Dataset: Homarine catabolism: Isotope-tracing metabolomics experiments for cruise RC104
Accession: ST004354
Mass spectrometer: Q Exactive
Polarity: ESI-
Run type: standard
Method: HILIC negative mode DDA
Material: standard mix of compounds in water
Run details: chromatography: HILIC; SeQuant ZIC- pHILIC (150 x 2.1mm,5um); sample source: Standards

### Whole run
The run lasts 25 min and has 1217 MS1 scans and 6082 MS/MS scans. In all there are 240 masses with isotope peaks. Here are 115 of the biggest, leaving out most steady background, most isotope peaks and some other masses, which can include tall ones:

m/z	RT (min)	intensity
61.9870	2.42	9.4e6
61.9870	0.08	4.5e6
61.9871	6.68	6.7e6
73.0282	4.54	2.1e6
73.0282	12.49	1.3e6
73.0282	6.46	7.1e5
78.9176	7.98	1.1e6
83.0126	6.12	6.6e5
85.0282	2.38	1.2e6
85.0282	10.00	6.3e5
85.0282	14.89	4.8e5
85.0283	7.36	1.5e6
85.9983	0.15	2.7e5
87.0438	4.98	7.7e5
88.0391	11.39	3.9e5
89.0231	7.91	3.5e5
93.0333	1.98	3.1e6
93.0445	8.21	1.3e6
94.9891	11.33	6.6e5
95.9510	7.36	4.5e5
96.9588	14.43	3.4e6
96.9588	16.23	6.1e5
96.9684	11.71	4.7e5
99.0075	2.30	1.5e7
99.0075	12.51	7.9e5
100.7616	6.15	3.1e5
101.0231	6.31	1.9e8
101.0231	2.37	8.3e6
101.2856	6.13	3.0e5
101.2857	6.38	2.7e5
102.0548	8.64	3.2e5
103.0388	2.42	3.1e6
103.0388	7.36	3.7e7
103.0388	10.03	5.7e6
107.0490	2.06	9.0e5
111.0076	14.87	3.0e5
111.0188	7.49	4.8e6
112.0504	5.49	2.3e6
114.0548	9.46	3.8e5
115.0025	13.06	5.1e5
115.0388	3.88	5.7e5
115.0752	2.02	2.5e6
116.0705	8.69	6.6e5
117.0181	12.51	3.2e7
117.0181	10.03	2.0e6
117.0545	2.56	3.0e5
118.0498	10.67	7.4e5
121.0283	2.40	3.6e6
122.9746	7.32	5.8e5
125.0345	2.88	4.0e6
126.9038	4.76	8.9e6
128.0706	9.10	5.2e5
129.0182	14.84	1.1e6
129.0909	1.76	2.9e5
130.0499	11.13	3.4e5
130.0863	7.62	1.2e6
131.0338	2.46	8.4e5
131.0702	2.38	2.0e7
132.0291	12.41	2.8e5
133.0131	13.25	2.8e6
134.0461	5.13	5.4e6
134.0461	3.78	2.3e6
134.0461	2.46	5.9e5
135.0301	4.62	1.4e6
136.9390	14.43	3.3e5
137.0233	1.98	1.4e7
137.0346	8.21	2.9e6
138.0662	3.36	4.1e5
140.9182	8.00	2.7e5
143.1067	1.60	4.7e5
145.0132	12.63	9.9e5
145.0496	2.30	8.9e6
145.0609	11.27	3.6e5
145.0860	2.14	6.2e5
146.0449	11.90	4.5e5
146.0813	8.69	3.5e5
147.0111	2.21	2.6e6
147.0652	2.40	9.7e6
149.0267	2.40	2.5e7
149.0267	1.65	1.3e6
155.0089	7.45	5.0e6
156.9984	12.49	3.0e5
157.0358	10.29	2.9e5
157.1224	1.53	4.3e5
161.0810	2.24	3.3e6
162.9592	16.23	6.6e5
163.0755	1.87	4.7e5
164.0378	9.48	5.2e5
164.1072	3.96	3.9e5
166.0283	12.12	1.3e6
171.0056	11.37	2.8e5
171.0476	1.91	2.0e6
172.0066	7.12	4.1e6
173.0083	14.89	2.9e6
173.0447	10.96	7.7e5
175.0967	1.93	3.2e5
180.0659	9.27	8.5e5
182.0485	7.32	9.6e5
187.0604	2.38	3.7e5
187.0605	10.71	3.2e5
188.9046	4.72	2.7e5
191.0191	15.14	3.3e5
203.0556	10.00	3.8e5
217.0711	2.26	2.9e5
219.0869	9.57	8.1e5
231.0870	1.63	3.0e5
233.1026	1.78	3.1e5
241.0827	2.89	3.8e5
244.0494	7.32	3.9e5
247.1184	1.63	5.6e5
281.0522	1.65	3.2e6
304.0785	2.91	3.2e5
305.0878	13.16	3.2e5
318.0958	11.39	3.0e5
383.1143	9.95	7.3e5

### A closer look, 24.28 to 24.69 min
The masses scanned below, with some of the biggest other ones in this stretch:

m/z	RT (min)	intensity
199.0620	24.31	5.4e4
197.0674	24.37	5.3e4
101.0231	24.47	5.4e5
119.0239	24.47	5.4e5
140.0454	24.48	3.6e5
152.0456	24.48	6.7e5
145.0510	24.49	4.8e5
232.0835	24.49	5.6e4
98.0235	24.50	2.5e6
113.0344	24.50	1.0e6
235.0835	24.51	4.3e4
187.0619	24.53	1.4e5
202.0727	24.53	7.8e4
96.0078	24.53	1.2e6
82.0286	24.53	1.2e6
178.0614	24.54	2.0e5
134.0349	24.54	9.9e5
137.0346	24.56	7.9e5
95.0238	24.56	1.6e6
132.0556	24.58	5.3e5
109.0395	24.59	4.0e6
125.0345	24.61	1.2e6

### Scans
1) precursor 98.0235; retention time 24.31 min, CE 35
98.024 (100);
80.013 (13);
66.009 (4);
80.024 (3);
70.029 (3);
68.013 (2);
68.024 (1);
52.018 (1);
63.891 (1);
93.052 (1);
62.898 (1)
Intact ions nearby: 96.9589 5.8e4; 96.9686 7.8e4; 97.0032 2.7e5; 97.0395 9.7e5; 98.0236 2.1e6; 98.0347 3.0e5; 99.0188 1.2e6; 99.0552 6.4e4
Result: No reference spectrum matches. No formula scored well. Mass differences fit H2O to 80.013, CO to 70.029, CH2O to 68.013. Small ions: 70.029 C3H4NO-, 68.013 C3H2NO-, 52.018 C3H2N-.

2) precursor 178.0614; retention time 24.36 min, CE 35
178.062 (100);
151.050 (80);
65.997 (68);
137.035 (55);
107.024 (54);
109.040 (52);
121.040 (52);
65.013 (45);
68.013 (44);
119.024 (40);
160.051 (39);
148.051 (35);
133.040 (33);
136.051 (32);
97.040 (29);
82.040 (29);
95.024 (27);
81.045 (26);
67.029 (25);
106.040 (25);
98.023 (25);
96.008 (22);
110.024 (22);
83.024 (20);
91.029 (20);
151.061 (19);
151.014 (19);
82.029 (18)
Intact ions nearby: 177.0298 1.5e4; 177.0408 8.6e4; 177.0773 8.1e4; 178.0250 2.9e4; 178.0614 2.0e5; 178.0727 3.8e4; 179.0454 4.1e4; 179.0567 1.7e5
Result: Best ion formula, uncertain: C8H8N3O2-. Confidence 0.85.
Annotated peaks: 65.013 C3HN2-; 65.997 C3NO-; 67.029 C3H3N2-; 68.013 C3H2NO-; 81.045 C4H5N2-; 82.029 C4H4NO-; 82.040 C3H4N3-; 83.024 C3H3N2O-; 91.029 C5H3N2-; 95.024 C4H3N2O-; 96.008 C4H2NO2-; 97.040 C4H5N2O-; 98.023 C4H4NO2-; 106.040 C5H4N3-; 107.024 C5H3N2O-; 109.040 C5H5N2O-; 110.024 C5H4NO2-; 121.040 C6H5N2O-; 133.040 C7H5N2O-; 136.051 C6H6N3O-; 137.035 C6H5N2O2-; 148.051 C7H6N3O-; 151.050 C7H7N2O2-; 160.051 C8H6N3O-; 178.062 C8H8N3O2- (precursor)

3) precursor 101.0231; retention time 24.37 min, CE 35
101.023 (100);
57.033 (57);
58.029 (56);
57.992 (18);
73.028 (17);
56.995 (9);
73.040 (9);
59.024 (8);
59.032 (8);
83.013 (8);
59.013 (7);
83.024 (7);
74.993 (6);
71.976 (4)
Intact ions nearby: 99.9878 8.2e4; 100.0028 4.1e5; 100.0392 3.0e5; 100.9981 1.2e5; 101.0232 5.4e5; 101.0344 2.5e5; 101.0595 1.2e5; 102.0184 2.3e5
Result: Composition C4H5O3-; not identified further. The spectrum may be mixed.

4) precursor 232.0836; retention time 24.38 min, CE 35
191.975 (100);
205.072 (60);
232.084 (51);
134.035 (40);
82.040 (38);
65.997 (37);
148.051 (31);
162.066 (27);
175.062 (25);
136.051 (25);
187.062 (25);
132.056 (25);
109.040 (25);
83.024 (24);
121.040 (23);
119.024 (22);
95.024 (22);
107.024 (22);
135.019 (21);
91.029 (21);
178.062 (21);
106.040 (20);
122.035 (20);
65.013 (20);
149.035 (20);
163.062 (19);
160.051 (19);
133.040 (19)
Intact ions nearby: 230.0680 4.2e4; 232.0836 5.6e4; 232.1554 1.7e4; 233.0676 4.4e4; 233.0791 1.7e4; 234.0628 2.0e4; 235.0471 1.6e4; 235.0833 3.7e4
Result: Best ion formula, uncertain: C10H10N5O2-. A better scan would help confirm this. Confidence 0.75.
Annotated peaks: 65.013 C3HN2-; 65.997 C3NO-; 82.040 C3H4N3-; 83.024 C3H3N2O-; 91.029 C5H3N2-; 95.024 C4H3N2O-; 106.040 C5H4N3-; 107.024 C5H3N2O-; 109.040 C5H5N2O-; 121.040 C6H5N2O-; 122.035 C5H4N3O-; 132.056 C7H6N3-; 133.040 C7H5N2O-; 134.035 C6H4N3O-; 136.051 C6H6N3O-; 148.051 C7H6N3O-; 149.035 C7H5N2O2-; 160.051 C8H6N3O-; 162.066 C8H8N3O-; 163.062 C7H7N4O-; 178.062 C8H8N3O2-; 187.062 C9H7N4O-; 205.072 C9H9N4O2-; 232.084 C10H10N5O2- (precursor)

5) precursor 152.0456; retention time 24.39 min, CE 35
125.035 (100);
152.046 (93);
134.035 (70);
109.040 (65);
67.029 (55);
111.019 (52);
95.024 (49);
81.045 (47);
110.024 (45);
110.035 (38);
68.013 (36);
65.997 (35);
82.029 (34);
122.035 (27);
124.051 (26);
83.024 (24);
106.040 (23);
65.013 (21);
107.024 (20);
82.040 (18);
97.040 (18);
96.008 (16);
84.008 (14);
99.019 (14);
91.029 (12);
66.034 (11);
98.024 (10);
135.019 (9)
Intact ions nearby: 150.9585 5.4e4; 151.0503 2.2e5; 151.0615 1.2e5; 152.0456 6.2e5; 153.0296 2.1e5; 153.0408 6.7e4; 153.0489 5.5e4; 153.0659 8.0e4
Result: Best ion formula, uncertain: C6H6N3O2-. Confidence 0.77.
Annotated peaks: 65.013 C3HN2-; 65.997 C3NO-; 66.034 C4H4N-; 67.029 C3H3N2-; 68.013 C3H2NO-; 81.045 C4H5N2-; 82.029 C4H4NO-; 82.040 C3H4N3-; 83.024 C3H3N2O-; 84.008 C3H2NO2-; 91.029 C5H3N2-; 95.024 C4H3N2O-; 96.008 C4H2NO2-; 97.040 C4H5N2O-; 98.024 C4H4NO2-; 99.019 C3H3N2O2-; 106.040 C5H4N3-; 107.024 C5H3N2O-; 109.040 C5H5N2O-; 110.024 C5H4NO2-; 110.035 C4H4N3O-; 111.019 C4H3N2O2-; 122.035 C5H4N3O-; 124.051 C5H6N3O-; 125.035 C5H5N2O2-; 134.035 C6H4N3O-; 152.046 C6H6N3O2- (precursor)

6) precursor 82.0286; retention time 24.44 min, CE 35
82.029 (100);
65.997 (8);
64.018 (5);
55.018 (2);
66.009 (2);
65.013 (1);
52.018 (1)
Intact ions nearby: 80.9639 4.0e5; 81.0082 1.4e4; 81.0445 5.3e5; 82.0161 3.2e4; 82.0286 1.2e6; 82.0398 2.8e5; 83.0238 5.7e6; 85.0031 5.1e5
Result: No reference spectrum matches. No formula scored well. Mass differences fit H2O to 64.018, HCN to 55.018. Small ions: 55.018 C3H3O-, 52.018 C3H2N-.

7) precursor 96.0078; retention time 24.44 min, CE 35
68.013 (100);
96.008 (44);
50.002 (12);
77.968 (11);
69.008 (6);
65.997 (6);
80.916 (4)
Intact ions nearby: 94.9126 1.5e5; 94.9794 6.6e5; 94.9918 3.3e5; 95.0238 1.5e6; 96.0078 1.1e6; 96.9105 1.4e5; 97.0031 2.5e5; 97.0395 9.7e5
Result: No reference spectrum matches. No formula scored well. Mass differences fit CO to 68.013, CH2O2 to 50.002. Small ions: 68.013 C3H2NO-.

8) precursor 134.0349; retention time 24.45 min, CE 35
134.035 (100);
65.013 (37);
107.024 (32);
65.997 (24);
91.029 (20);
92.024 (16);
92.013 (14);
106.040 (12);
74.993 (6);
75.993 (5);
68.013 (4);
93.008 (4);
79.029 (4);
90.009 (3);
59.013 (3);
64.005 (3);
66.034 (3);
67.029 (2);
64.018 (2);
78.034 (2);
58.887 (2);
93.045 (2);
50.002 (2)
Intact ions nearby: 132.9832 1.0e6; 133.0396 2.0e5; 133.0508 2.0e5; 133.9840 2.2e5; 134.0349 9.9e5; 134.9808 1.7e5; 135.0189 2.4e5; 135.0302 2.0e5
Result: Best ion formula, uncertain: C6H4N3O-. Possibly formed in the source. Confidence 0.76.
Annotated peaks: 50.002 C3N-; 64.018 C4H2N-; 65.013 C3HN2-; 65.997 C3NO-; 66.034 C4H4N-; 67.029 C3H3N2-; 68.013 C3H2NO-; 78.034 C5H4N-; 79.029 C4H3N2-; 90.009 C4N3-; 91.029 C5H3N2-; 92.024 C4H2N3-; 93.008 C4HN2O-; 106.040 C5H4N3-; 107.024 C5H3N2O-; 134.035 C6H4N3O- (precursor)

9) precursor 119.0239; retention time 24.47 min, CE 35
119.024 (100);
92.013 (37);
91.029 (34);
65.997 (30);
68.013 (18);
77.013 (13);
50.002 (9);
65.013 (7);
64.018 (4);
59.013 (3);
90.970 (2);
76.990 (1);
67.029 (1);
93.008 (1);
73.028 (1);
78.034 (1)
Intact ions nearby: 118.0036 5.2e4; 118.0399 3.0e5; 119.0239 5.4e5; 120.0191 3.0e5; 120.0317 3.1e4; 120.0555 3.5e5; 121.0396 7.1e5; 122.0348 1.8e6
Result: Best ion formula, uncertain: C6H3N2O-. Possibly formed in the source. Confidence 0.79.
Annotated peaks: 50.002 C3N-; 64.018 C4H2N-; 65.013 C3HN2-; 65.997 C3NO-; 77.013 C4HN2-; 91.029 C5H3N2-; 119.024 C6H3N2O- (precursor)

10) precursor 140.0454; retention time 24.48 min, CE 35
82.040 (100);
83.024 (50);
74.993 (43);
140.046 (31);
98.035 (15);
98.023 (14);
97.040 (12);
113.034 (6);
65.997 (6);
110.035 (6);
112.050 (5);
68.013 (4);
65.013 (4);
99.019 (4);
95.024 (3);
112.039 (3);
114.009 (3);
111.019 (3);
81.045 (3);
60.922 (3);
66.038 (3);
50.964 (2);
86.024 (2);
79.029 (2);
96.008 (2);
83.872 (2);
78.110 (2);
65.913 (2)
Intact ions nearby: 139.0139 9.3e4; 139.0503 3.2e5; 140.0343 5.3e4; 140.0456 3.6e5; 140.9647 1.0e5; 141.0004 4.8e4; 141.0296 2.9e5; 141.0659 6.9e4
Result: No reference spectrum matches. No formula scored well. Mass differences fit C2H2O to 98.035, HNCO to 97.040. Small ions: 97.040 C4H5N2O-, 83.024 C3H3N2O-.

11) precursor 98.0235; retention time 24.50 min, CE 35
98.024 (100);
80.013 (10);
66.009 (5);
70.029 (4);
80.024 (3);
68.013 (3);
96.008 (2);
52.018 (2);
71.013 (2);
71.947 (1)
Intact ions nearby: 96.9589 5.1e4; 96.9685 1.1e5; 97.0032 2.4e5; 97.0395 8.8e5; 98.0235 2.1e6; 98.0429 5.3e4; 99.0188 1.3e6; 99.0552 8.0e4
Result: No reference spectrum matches. No formula scored well. Mass differences fit H2O to 80.013, CO to 70.029, CH2O to 68.013, CH2O2 to 52.018. Small ions: 71.013 C3H3O2-, 70.029 C3H4NO-, 68.013 C3H2NO-, 52.018 C3H2N-.

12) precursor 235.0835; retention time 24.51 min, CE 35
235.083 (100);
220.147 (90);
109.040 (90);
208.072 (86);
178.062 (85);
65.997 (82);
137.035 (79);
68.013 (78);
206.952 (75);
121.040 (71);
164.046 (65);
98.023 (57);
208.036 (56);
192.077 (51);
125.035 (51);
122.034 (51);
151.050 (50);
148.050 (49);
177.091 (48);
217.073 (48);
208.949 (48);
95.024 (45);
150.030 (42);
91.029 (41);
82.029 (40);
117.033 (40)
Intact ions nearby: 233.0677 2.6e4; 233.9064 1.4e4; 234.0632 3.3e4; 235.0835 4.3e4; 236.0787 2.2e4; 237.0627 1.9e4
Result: Best ion formula, uncertain: C10H11N4O3-. Confidence 0.84.
Annotated peaks: 65.997 C3NO-; 68.013 C3H2NO-; 82.029 C4H4NO-; 91.029 C5H3N2-; 95.024 C4H3N2O-; 98.023 C4H4NO2-; 109.040 C5H5N2O-; 117.033 C8H5O-; 121.040 C6H5N2O-; 122.034 C5H4N3O-; 125.035 C5H5N2O2-; 137.035 C6H5N2O2-; 148.050 C7H6N3O-; 150.030 C6H4N3O2-; 151.050 C7H7N2O2-; 164.046 C7H6N3O2-; 178.062 C8H8N3O2-; 192.077 C9H10N3O2-; 208.072 C9H10N3O3-; 235.083 C10H11N4O3- (precursor)

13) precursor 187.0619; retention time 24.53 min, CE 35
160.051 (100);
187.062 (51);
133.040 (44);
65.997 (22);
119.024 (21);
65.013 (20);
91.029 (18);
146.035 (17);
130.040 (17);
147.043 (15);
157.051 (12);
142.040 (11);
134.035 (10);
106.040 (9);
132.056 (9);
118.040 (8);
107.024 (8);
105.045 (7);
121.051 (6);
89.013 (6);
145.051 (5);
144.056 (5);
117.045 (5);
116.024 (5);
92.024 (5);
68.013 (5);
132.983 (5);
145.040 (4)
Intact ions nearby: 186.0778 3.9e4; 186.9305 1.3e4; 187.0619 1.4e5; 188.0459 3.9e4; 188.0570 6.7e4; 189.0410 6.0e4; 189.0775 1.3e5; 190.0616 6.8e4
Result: Best ion formula, uncertain: C9H7N4O-. Possibly formed in the source. Confidence 0.74.
Annotated peaks: 65.013 C3HN2-; 65.997 C3NO-; 68.013 C3H2NO-; 91.029 C5H3N2-; 92.024 C4H2N3-; 105.045 C6H5N2-; 106.040 C5H4N3-; 107.024 C5H3N2O-; 117.045 C7H5N2-; 118.040 C6H4N3-; 121.051 C5H5N4-; 130.040 C7H4N3-; 132.056 C7H6N3-; 133.040 C7H5N2O-; 134.035 C6H4N3O-; 144.056 C8H6N3-; 145.040 C8H5N2O-; 145.051 C7H5N4-; 146.035 C7H4N3O-; 157.051 C8H5N4-; 160.051 C8H6N3O-; 187.062 C9H7N4O- (precursor)

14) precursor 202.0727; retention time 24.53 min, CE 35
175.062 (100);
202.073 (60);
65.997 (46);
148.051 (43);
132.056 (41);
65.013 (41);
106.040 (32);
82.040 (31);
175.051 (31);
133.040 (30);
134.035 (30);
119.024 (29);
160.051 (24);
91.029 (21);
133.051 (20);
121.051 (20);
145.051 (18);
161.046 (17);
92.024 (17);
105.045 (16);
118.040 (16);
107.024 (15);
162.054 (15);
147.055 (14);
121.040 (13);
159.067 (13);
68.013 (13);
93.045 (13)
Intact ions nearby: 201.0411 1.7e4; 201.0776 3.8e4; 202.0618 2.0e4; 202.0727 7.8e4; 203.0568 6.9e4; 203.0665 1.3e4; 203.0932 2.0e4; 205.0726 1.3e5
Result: Best ion formula, uncertain: C9H8N5O-. Confidence 0.64.
Annotated peaks: 65.013 C3HN2-; 65.997 C3NO-; 68.013 C3H2NO-; 82.040 C3H4N3-; 91.029 C5H3N2-; 92.024 C4H2N3-; 93.045 C5H5N2-; 105.045 C6H5N2-; 106.040 C5H4N3-; 107.024 C5H3N2O-; 118.040 C6H4N3-; 121.040 C6H5N2O-; 121.051 C5H5N4-; 132.056 C7H6N3-; 133.040 C7H5N2O-; 133.051 C6H5N4-; 134.035 C6H4N3O-; 145.051 C7H5N4-; 147.055 C8H7N2O-; 148.051 C7H6N3O-; 159.067 C8H7N4-; 160.051 C8H6N3O-; 161.046 C7H5N4O-; 175.062 C8H7N4O-; 202.073 C9H8N5O- (precursor)

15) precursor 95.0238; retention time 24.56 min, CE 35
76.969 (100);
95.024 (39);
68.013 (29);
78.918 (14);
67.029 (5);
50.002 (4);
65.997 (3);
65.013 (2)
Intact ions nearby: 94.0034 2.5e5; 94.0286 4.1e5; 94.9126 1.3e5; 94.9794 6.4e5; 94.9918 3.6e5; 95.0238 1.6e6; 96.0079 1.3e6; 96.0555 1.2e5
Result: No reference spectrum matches. No formula scored well. Mass differences fit HCN to 68.013. Small ions: 68.013 C3H2NO-, 67.029 C3H3N2-.

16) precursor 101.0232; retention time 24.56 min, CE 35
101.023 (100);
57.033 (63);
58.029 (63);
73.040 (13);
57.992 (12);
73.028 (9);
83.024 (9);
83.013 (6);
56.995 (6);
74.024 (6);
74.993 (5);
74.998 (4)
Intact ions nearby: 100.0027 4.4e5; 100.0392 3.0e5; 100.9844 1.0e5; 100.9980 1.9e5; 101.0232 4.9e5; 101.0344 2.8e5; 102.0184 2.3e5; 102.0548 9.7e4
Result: Composition C4H5O3-; not identified further. The spectrum may be mixed.

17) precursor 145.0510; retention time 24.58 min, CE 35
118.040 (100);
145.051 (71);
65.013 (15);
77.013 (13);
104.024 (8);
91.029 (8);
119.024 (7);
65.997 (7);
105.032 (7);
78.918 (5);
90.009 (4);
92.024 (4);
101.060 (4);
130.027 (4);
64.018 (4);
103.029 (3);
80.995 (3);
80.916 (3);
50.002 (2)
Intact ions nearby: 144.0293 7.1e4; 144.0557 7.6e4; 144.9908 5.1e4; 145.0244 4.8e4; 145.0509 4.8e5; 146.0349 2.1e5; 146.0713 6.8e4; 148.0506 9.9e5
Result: C7H5N4-; most likely C7H6N4 as [M-H]-. No structure assigned. Confidence 0.78.
Annotated peaks: 65.013 C3HN2-; 77.013 C4HN2-; 90.009 C4N3-; 91.029 C5H3N2-; 92.024 C4H2N3-; 118.040 C6H4N3-; 145.051 C7H5N4- (precursor)

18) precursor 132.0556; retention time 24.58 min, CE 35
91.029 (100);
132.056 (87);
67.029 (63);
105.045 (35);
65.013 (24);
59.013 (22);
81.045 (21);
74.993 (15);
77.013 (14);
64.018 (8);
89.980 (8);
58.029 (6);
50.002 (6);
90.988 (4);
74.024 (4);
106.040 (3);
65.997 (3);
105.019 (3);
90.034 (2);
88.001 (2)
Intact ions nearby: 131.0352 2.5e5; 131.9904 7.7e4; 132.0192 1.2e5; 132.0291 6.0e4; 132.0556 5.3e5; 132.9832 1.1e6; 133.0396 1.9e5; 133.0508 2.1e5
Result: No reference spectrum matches. Ranked ion formulas (unconfirmed): C7H6N3- 0.76. Top candidate: [M-H]- of C7H7N3. Assuming C7H6N3-: assigned product ions: 105.045 C6H5N2-, 91.029 C5H3N2-, 77.013 C4HN2-, 67.029 C3H3N2-, 65.013 C3HN2-, 64.018 C4H2N-, 50.002 C3N-. Mass differences fit HCN to 105.045.

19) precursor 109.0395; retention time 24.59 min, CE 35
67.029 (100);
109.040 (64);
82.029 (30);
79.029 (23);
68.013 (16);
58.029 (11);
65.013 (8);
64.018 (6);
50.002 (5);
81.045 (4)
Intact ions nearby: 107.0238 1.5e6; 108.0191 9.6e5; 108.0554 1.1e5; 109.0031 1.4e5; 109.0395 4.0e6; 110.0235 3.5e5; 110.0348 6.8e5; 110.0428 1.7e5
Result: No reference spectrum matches. No formula scored well. Mass differences fit HCN to 82.029, CH2O to 79.029, C2H2O to 67.029. Small ions: 68.013 C3H2NO-, 67.029 C3H3N2-.

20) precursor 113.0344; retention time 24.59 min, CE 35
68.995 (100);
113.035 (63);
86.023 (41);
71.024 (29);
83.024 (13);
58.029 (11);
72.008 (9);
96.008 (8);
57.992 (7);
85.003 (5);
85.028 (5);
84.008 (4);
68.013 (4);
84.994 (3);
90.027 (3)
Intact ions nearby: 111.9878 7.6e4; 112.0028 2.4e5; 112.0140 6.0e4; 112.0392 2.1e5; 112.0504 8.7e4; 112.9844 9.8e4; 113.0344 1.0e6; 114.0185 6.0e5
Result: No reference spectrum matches. No formula scored well. Mass differences fit HCN to 86.023, CH2O to 83.024, C2H2O to 71.024. Small ions: 96.008 C4H2NO2-, 86.023 C3H4NO2-, 83.024 C3H3N2O-, 72.008 C2H2NO2-, 71.024 C2H3N2O-, 58.029 C2H4NO-.

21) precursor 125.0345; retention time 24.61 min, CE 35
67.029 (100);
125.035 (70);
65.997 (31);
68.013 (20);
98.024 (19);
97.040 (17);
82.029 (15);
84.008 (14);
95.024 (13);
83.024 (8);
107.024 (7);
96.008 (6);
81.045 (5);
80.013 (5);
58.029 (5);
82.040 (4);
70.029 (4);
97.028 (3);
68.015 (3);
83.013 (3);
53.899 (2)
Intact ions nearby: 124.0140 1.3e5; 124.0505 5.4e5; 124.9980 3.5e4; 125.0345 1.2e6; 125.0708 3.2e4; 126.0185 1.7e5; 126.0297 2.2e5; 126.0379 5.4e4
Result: Best ion formula, uncertain: C5H5N2O2-. Another ion of the same compound would help confirm this. Confidence 0.80.
Annotated peaks: 58.029 C2H4NO-; 65.997 C3NO-; 67.029 C3H3N2-; 68.013 C3H2NO-; 70.029 C3H4NO-; 80.013 C4H2NO-; 81.045 C4H5N2-; 82.029 C4H4NO-; 83.024 C3H3N2O-; 84.008 C3H2NO2-; 95.024 C4H3N2O-; 96.008 C4H2NO2-; 97.040 C4H5N2O-; 98.024 C4H4NO2-; 107.024 C5H3N2O-; 125.035 C5H5N2O2- (precursor)

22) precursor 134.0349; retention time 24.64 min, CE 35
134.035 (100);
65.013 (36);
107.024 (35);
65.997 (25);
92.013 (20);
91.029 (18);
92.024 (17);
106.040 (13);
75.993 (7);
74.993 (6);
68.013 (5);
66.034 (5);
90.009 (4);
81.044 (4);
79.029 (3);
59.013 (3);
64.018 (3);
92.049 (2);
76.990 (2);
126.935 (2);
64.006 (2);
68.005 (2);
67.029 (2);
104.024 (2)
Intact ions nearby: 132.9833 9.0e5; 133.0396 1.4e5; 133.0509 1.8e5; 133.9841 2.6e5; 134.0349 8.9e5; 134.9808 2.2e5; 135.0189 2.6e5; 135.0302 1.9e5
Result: Best ion formula, uncertain: C6H4N3O-. Another ion of the same compound would help confirm this. Confidence 0.70.
Annotated peaks: 64.018 C4H2N-; 65.013 C3HN2-; 65.997 C3NO-; 66.034 C4H4N-; 67.029 C3H3N2-; 68.013 C3H2NO-; 79.029 C4H3N2-; 90.009 C4N3-; 91.029 C5H3N2-; 92.024 C4H2N3-; 106.040 C5H4N3-; 107.024 C5H3N2O-; 134.035 C6H4N3O- (precursor)

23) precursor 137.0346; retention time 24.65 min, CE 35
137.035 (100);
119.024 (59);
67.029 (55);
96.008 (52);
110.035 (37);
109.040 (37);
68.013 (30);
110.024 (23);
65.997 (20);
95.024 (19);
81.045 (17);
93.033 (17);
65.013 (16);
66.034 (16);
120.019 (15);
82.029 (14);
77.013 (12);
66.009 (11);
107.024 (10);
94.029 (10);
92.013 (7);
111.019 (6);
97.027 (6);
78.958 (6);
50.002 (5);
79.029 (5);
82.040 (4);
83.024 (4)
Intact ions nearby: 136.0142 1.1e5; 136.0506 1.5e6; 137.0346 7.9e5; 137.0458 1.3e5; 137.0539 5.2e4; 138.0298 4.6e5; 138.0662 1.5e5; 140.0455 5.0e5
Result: Level 4: C6H5N2O2-.
Annotated peaks: 50.002 C3N-; 65.013 C3HN2-; 65.997 C3NO-; 66.034 C4H4N-; 67.029 C3H3N2-; 68.013 C3H2NO-; 77.013 C4HN2-; 79.029 C4H3N2-; 81.045 C4H5N2-; 82.029 C4H4NO-; 83.024 C3H3N2O-; 94.029 C5H4NO-; 95.024 C4H3N2O-; 96.008 C4H2NO2-; 107.024 C5H3N2O-; 109.040 C5H5N2O-; 110.024 C5H4NO2-; 111.019 C4H3N2O2-; 137.035 C6H5N2O2- (precursor)

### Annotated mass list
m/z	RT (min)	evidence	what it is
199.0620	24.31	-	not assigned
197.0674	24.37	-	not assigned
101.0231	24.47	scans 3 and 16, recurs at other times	probably C4H5O3- (the spectrum may be mixed) (perhaps background, or a peak's tail)
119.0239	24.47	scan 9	tentatively C6H3N2O-
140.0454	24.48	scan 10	not assigned
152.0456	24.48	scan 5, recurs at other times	tentatively C6H6N3O2- (perhaps background, or a peak's tail)
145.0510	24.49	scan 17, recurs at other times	probably C7H6N4 [M-H]- (perhaps background, or a peak's tail)
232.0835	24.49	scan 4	tentatively C10H10N5O2-
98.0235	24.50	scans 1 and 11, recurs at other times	not assigned (perhaps background, or a peak's tail)
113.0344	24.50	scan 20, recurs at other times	not assigned (perhaps background, or a peak's tail)
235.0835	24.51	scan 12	tentatively C10H11N4O3-
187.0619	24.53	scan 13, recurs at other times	tentatively C9H7N4O- (perhaps background, or a peak's tail)
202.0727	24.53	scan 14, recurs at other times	tentatively C9H8N5O- (perhaps background, or a peak's tail)
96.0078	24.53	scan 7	not assigned
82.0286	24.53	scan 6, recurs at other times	not assigned (perhaps background, or a peak's tail)
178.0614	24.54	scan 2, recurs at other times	tentatively C8H8N3O2- (perhaps background, or a peak's tail)
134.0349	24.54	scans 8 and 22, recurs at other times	tentatively C6H4N3O- (perhaps background, or a peak's tail)
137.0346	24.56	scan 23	C6H5N2O2-
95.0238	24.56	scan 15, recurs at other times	not assigned (perhaps background, or a peak's tail)
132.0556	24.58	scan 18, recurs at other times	not assigned (perhaps background, or a peak's tail)
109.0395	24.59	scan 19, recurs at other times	not assigned (perhaps background, or a peak's tail)
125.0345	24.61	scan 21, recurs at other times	tentatively C5H5N2O2- (perhaps background, or a peak's tail)